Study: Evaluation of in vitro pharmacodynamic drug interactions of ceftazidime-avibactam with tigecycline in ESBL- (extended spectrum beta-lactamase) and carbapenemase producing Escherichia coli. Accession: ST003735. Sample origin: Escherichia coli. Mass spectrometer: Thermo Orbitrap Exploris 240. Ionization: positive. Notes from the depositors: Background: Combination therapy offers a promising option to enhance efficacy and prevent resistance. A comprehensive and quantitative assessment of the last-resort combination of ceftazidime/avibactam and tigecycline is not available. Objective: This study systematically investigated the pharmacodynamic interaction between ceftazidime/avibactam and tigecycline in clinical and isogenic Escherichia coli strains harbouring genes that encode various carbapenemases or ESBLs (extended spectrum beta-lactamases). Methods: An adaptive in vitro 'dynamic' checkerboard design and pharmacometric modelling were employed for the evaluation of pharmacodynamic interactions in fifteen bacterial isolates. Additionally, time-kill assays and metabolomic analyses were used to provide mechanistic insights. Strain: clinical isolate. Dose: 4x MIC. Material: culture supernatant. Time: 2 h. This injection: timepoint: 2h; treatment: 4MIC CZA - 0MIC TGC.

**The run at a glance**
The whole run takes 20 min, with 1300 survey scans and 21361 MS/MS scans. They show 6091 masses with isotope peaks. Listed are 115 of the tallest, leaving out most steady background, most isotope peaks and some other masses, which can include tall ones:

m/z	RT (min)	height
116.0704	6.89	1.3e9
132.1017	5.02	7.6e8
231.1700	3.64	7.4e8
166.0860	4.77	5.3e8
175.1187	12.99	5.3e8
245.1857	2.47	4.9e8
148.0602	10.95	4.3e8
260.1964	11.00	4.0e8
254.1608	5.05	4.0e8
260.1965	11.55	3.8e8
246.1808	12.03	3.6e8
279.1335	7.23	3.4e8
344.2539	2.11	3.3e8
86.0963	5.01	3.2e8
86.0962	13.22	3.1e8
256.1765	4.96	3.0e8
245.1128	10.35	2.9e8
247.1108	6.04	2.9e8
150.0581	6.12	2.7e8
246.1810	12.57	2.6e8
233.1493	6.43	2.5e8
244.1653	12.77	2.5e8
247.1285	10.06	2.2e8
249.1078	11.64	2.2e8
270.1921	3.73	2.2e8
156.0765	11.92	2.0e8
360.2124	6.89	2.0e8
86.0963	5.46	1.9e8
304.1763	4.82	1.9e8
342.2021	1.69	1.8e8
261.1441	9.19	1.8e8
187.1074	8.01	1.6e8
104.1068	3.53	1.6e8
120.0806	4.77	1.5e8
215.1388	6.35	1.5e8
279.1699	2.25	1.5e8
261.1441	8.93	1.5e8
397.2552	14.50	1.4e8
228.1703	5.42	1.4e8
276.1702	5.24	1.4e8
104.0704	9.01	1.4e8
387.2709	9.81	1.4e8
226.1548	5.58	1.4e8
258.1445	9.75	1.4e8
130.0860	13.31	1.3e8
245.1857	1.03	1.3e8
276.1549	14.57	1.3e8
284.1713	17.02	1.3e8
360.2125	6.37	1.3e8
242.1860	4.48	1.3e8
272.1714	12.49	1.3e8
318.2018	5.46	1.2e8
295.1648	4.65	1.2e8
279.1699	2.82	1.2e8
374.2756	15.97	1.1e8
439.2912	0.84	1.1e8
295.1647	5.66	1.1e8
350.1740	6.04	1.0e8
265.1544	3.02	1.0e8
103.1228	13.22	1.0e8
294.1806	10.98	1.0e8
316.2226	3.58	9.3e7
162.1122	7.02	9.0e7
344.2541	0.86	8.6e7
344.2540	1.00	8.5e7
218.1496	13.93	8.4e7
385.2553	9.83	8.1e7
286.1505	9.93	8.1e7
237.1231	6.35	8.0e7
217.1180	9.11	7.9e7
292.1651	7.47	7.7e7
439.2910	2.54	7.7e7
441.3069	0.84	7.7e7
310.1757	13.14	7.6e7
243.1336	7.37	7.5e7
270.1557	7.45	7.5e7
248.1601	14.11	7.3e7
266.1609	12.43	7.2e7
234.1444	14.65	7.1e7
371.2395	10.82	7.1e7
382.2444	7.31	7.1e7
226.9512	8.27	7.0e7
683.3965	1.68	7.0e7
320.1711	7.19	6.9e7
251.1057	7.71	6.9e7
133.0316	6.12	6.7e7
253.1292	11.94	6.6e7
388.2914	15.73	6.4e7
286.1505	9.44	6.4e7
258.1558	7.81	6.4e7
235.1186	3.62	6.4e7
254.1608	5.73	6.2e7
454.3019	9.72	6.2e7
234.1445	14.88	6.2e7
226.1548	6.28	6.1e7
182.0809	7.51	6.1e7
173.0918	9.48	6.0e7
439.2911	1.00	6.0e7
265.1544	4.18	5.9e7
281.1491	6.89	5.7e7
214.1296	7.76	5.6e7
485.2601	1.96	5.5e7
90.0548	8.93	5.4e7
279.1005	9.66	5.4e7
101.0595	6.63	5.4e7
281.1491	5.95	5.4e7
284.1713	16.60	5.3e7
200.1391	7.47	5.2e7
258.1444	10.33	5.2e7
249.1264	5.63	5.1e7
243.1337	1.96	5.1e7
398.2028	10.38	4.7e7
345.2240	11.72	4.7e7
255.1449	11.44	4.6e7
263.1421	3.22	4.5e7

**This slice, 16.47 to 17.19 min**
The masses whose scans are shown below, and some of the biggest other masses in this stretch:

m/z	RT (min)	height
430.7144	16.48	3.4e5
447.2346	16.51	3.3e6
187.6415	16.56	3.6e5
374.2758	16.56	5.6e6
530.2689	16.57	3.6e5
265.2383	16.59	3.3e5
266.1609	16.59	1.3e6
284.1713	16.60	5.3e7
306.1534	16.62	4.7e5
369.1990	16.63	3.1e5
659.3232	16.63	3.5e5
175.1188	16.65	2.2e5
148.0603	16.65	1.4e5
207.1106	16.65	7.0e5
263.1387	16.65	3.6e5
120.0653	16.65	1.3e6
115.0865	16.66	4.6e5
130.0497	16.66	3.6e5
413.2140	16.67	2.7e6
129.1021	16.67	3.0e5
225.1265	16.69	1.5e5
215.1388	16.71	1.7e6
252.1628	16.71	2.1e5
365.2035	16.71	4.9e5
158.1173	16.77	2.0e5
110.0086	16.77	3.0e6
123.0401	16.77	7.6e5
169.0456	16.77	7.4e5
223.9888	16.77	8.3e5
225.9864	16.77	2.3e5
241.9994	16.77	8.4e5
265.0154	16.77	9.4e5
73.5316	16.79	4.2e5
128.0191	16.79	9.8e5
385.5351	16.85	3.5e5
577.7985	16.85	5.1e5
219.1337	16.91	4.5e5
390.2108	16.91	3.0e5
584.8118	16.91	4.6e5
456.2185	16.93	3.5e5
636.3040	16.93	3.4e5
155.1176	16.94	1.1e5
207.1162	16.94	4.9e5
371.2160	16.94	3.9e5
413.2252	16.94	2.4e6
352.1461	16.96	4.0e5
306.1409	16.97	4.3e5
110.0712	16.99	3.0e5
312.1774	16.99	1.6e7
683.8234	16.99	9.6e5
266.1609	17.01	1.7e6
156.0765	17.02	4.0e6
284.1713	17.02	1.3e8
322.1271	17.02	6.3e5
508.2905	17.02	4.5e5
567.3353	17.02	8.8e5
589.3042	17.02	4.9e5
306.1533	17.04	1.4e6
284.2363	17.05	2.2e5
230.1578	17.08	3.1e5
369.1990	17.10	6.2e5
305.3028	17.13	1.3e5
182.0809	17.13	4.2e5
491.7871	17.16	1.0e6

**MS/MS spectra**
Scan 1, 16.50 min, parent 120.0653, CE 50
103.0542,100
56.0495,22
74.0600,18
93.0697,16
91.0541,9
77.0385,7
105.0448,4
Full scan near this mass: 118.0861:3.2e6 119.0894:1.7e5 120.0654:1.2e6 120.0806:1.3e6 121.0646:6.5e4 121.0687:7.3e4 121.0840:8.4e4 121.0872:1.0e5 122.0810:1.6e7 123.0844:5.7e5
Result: Composition C4H10NO3+; not identified further. The spectrum may be mixed.

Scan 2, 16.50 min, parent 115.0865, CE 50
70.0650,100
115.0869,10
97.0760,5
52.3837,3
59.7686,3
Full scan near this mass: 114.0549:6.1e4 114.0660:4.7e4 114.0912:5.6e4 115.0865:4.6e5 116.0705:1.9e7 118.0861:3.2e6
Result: Composition C5H11N2O+; not identified further.
Candidates, with the chance of each:
27% 3-aminopiperidin-2-one, NC1CCCNC1=O as [M+H]+
27% Ornithine, NCCCC(N)C(=O)O as [M+H-H2O]+
7% prolinamide, NC(=O)C1CCCN1 as [M+H]+
39% something else
Assigned peaks:
115.0869: C5H11N2O+ (precursor)
97.0760: C5H9N2+ (loss of H2O)
70.0650: C4H8N+ (loss of CH3NO)

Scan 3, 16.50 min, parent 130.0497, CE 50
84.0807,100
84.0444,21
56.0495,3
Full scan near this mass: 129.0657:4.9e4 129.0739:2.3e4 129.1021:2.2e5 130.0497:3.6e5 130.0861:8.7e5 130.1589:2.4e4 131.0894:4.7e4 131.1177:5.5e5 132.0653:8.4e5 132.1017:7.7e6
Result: Composition C5H8NO3+; not identified further. Possibly formed in the source. Some main peaks are unassigned, so the spectrum may be mixed. The spectrum may be mixed.

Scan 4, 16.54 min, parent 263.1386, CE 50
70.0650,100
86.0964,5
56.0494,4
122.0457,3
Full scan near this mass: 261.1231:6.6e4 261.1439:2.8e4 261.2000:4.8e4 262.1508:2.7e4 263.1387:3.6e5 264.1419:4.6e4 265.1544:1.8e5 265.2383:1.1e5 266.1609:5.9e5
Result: Best ion formula, uncertain: C14H19N2O3+.
Assigned peaks:
86.0964: C5H12N+
70.0650: C4H8N+
56.0494: C3H6N+

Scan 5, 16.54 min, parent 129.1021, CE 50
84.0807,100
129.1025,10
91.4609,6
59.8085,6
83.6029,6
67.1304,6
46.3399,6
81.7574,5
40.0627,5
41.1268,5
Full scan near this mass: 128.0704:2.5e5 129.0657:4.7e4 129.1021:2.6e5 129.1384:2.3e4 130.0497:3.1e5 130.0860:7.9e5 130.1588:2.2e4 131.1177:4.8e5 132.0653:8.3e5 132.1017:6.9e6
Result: Likely formula C6H12N2O ([M+H]+, ion C6H13N2O+). This scan alone may not settle the call.
Candidates for C6H12N2O [M+H]+, with the chance of each:
23% NC1CCCCNC1=O
77% something else
Assigned peaks:
129.1025: C6H13N2O+ (precursor)
84.0807: C5H10N+ (loss of CH3NO)

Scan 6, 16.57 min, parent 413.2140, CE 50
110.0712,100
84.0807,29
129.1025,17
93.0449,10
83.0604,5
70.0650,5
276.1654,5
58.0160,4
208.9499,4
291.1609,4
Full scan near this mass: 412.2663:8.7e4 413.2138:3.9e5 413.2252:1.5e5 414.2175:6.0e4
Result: [M+H]+ of C17H28N6O6; a weak lead is NCCCCC(NC(=O)C(N)Cc1cnc[nH]1)C(=O)NC(CCC(=O)O)C(=O)O or something close to it. Likely class: Polypeptides.
Assigned peaks:
276.1654: C10H22N5O4+
129.1025: C6H13N2O+
110.0712: C5H8N3+
93.0449: C5H5N2+
84.0807: C5H10N+
83.0604: C4H7N2+
70.0650: C4H8N+

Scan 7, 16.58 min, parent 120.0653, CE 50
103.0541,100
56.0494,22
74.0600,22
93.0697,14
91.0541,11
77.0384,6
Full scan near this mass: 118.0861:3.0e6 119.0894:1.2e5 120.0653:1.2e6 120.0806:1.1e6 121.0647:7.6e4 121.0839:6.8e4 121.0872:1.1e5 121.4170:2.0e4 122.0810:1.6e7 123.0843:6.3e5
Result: Composition C4H10NO3+; not identified further.

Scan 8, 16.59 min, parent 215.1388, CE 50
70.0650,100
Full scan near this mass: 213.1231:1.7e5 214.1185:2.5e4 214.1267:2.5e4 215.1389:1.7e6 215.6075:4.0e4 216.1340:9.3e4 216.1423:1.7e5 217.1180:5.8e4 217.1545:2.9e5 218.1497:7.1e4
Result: [M+H]+ of C10H18N2O3; probably H-Pro-Val-OH, CC(C)C(NC(=O)C1CCCN1)C(=O)O or a near isomer.
Assigned peaks:
70.0650: C4H8N+

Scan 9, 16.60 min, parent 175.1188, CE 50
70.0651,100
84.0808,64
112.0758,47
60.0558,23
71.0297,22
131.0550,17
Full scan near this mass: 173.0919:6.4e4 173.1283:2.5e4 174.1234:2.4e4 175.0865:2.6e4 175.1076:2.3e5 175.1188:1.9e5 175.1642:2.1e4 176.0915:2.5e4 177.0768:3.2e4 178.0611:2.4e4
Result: [M+H]+ of C6H14N4O2, probably Arginine, NC(N)=NCCCC(N)C(=O)O. The spectrum may be mixed.
Candidates for C6H14N4O2 [M+H]+, with the chance of each:
73% Arginine, NC(N)=NCCCC(N)C(=O)O
27% something else
Assigned peaks:
84.0808: C5H10N+ (loss of CH5N3O2)
70.0651: C4H8N+

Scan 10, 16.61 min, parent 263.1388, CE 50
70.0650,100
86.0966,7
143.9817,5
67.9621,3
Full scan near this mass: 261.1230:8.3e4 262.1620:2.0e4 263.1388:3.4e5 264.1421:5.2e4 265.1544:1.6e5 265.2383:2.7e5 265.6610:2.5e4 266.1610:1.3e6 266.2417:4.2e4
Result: Best ion formula, uncertain: C14H19N2O3+.
Assigned peaks:
86.0966: C5H12N+
70.0650: C4H8N+

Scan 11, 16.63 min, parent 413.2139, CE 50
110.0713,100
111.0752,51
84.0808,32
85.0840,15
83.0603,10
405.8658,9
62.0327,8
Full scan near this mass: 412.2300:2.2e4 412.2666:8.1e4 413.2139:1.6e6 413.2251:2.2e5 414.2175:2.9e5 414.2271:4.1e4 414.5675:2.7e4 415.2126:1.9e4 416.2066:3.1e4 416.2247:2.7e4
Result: [M+H]+ of C17H28N6O6; a weak lead is NCCCCC(NC(=O)C(N)Cc1cnc[nH]1)C(=O)NC(CCC(=O)O)C(=O)O or something close to it. Likely class: Polypeptides.
Assigned peaks:
110.0713: C5H8N3+
84.0808: C5H10N+
83.0603: C4H7N2+

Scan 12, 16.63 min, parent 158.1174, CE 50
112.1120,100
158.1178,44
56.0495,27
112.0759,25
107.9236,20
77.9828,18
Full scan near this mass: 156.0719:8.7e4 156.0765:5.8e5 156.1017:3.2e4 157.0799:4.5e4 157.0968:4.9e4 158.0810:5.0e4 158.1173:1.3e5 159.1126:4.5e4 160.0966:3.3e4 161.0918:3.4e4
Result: Likely formula C8H15NO2 ([M+H]+, ion C8H16NO2+).
Assigned peaks:
158.1178: C8H16NO2+ (precursor)
112.1120: C7H14N+ (loss of CH2O2)
112.0759: C6H10NO+ (loss of C2H6O)
56.0495: C3H6N+

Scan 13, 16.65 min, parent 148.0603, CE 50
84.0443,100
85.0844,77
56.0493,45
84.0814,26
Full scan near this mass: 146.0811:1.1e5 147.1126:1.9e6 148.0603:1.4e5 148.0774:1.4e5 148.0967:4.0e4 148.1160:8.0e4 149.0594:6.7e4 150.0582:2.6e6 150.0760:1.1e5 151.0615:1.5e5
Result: [M+H]+ of C5H9NO4, probably glutamic acid, NC(CCC(=O)O)C(=O)O. Likely class: Carboxylic acids and derivatives. The spectrum may be mixed.
Candidates for C5H9NO4 [M+H]+, with the chance of each:
89% glutamic acid, NC(CCC(=O)O)C(=O)O
11% something else
Assigned peaks:
84.0443: C4H6NO+ (loss of CH2O2 + H2O)
56.0493: C3H6N+ (loss of C2H4O4)

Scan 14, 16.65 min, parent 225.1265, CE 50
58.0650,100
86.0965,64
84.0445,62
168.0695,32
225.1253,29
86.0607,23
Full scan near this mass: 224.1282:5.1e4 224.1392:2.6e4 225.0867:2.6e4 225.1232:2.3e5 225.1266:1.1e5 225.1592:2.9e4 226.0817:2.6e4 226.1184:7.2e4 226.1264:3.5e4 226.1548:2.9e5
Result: Composition C8H21N2O3S+; not identified further. Likely class: Organic sulfonic acids and derivatives. This scan alone may not settle the call. The spectrum may be mixed.
Assigned peaks:
225.1253: C8H21N2O3S+ (precursor)
168.0695: C5H14NO3S+ (loss of C3H7N)
86.0965: C5H12N+
86.0607: C4H8NO+
84.0445: C4H6NO+
58.0650: C3H8N+

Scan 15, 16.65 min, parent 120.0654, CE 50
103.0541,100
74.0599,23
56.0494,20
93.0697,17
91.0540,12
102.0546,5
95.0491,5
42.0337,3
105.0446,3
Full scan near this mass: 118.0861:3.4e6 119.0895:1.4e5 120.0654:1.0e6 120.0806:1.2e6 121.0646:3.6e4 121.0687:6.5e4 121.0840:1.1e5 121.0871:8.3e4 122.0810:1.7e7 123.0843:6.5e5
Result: Composition C4H10NO3+; not identified further. The spectrum may be mixed.

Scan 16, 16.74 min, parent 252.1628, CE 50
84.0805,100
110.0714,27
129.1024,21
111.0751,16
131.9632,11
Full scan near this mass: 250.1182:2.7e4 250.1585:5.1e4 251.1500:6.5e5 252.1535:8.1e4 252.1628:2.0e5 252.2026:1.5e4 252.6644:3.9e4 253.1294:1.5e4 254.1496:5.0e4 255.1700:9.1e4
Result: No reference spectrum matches. Formula: undetermined.

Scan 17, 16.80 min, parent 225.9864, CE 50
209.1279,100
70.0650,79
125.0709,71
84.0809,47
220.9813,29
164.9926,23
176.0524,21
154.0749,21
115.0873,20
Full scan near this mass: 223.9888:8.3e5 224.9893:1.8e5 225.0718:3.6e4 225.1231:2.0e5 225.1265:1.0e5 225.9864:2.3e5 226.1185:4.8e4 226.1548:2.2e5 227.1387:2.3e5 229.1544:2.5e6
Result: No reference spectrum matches. Formula: undetermined. The spectrum may be mixed.

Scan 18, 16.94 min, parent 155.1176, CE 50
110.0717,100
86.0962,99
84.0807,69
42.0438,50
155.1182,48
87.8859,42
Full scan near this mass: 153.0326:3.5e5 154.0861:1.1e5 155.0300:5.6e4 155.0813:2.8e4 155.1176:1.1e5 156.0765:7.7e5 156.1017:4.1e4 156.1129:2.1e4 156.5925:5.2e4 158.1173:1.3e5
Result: Likely formula C8H14N2O ([M+H]+, ion C8H15N2O+).
Assigned peaks:
155.1182: C8H15N2O+ (precursor)
86.0962: C5H12N+ (loss of C3H3NO)
84.0807: C5H10N+ (loss of C3H5NO)

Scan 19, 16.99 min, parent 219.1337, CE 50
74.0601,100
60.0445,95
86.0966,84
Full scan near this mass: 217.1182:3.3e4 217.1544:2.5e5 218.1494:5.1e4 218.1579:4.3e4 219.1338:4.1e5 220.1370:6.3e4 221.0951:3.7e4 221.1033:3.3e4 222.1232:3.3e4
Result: [M+H]+ of C9H18N2O4; a weak lead is Serylleucine, CC(C)CC(NC(=O)C(N)CO)C(=O)O or something close to it. Likely class: Carboxylic acids and derivatives.
Assigned peaks:
86.0966: C5H12N+
74.0601: C3H8NO+
60.0445: C2H6NO+

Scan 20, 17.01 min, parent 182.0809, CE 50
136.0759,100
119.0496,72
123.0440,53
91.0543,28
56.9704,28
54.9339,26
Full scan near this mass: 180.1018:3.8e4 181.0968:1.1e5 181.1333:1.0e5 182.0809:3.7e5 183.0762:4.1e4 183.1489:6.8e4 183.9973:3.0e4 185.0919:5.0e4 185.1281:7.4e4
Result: [M+H]+ of C9H11NO3, probably Tyrosine, NC(Cc1ccc(O)cc1)C(=O)O.
Candidates for C9H11NO3 [M+H]+, with the chance of each:
89% Tyrosine, NC(Cc1ccc(O)cc1)C(=O)O
11% something else
Assigned peaks:
136.0759: C8H10NO+ tyrosine immonium
123.0440: C7H7O2+ (loss of C2H5NO)
119.0496: C8H7O+ (loss of CH5NO2)
91.0543: C7H7+ benzyl/tropylium

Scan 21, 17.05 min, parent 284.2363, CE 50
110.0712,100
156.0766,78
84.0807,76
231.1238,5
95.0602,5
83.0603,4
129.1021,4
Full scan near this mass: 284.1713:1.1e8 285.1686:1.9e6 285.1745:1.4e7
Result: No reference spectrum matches. Formula: undetermined. Fragments with one fitting formula: 84.0807 C5H10N+. Often a marker: 84.0807 (lysine or pipecolate immonium); isomers are possible. The spectrum may be mixed.

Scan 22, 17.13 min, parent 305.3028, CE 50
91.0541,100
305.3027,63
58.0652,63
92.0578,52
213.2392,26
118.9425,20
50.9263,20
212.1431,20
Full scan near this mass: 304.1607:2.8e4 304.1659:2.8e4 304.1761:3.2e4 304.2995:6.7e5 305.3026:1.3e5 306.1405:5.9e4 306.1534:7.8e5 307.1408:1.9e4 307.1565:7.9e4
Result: Composition C21H38N+; not identified further. What was isolated is the M+1 isotope of that ion.

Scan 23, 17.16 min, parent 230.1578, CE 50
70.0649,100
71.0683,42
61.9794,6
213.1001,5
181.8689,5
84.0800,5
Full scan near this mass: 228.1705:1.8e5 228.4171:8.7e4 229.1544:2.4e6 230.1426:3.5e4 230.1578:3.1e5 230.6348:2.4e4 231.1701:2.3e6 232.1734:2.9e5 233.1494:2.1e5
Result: Composition C11H21N2O3+; not identified further. What was isolated is the M+1 isotope of that ion.

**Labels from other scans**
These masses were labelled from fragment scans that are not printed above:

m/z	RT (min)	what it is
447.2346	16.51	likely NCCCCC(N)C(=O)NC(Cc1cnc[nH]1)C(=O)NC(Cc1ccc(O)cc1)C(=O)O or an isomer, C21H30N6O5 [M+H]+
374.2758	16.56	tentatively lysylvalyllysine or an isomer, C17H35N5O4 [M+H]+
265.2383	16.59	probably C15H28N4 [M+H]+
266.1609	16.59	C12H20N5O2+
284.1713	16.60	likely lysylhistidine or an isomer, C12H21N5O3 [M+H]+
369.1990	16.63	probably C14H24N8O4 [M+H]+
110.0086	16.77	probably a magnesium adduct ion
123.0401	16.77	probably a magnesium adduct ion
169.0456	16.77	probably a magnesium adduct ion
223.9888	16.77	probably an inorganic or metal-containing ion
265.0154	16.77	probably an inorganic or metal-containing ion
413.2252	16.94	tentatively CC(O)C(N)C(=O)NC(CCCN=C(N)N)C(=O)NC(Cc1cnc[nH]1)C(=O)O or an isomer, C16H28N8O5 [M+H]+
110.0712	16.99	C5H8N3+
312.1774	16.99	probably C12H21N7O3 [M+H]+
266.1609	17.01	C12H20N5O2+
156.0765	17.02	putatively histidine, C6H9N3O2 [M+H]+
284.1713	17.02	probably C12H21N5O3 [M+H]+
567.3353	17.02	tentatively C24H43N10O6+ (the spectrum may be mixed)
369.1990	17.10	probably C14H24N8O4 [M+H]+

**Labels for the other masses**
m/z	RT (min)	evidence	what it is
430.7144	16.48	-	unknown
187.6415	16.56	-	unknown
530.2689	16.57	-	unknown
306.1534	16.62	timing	probably [M+Na]+ of the molecule that gives 284.1713 (likely lysylhistidine or an isomer)
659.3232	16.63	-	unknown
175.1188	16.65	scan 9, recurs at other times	likely Arginine, C6H14N4O2 [M+H]+ (the spectrum may be mixed) (perhaps background, or a peak's tail)
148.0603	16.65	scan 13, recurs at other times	likely glutamic acid, C5H9NO4 [M+H]+ (the spectrum may be mixed) (perhaps background, or a peak's tail)
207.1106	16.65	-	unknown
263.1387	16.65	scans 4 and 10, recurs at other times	tentatively C14H19N2O3+ (perhaps background, or a peak's tail)
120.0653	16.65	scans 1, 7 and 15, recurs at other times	probably C4H10NO3+ (the spectrum may be mixed) (perhaps background, or a peak's tail)
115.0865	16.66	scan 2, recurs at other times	C5H11N2O+ (perhaps background, or a peak's tail)
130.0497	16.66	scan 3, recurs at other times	probably C5H8NO3+ (the spectrum may be mixed) (perhaps background, or a peak's tail)
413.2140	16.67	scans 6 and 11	tentatively NCCCCC(NC(=O)C(N)Cc1cnc[nH]1)C(=O)NC(CCC(=O)O)C(=O)O or an isomer, C17H28N6O6 [M+H]+
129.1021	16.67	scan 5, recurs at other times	probably C6H12N2O [M+H]+ (perhaps background, or a peak's tail)
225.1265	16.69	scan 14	probably C8H21N2O3S+ (the spectrum may be mixed)
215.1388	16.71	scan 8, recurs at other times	likely H-Pro-Val-OH or an isomer, C10H18N2O3 [M+H]+ (perhaps background, or a peak's tail)
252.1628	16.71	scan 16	unknown
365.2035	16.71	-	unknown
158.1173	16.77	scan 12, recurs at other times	probably C8H15NO2 [M+H]+ (perhaps background, or a peak's tail)
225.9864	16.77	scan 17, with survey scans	probably an isotope peak of 223.9888
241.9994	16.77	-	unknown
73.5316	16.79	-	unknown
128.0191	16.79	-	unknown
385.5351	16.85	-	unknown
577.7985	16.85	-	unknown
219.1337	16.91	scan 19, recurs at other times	tentatively Serylleucine or an isomer, C9H18N2O4 [M+H]+ (perhaps background, or a peak's tail)
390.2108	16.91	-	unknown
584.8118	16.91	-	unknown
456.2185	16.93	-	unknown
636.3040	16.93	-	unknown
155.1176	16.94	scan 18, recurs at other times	probably C8H14N2O [M+H]+ (perhaps background, or a peak's tail)
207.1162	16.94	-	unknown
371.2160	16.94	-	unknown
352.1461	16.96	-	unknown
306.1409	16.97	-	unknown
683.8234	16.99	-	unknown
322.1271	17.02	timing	probably [M+K]+ of the molecule that gives 284.1713 (C12H21N5O3)
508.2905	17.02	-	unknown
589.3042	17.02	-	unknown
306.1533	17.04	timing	probably [M+Na]+ of the molecule that gives 284.1713 (C12H21N5O3)
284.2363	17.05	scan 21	unknown
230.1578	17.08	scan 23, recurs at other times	perhaps an isotope peak of C11H21N2O3+ (perhaps background, or a peak's tail)
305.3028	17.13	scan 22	perhaps an isotope peak of C21H38N+
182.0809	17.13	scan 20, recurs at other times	likely Tyrosine, C9H11NO3 [M+H]+ (perhaps background, or a peak's tail)
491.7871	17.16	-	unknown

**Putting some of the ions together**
- At 16.60 min, 2 masses probably come from one molecule, likely lysylhistidine or an isomer (C12H21N5O3): 284.1713 [M+H]+ and 306.1534 [M+Na]+.
- At 17.02 min, 3 masses probably come from one molecule, C12H21N5O3: 284.1713 [M+H]+, 306.1533 [M+Na]+ and 322.1271 [M+K]+.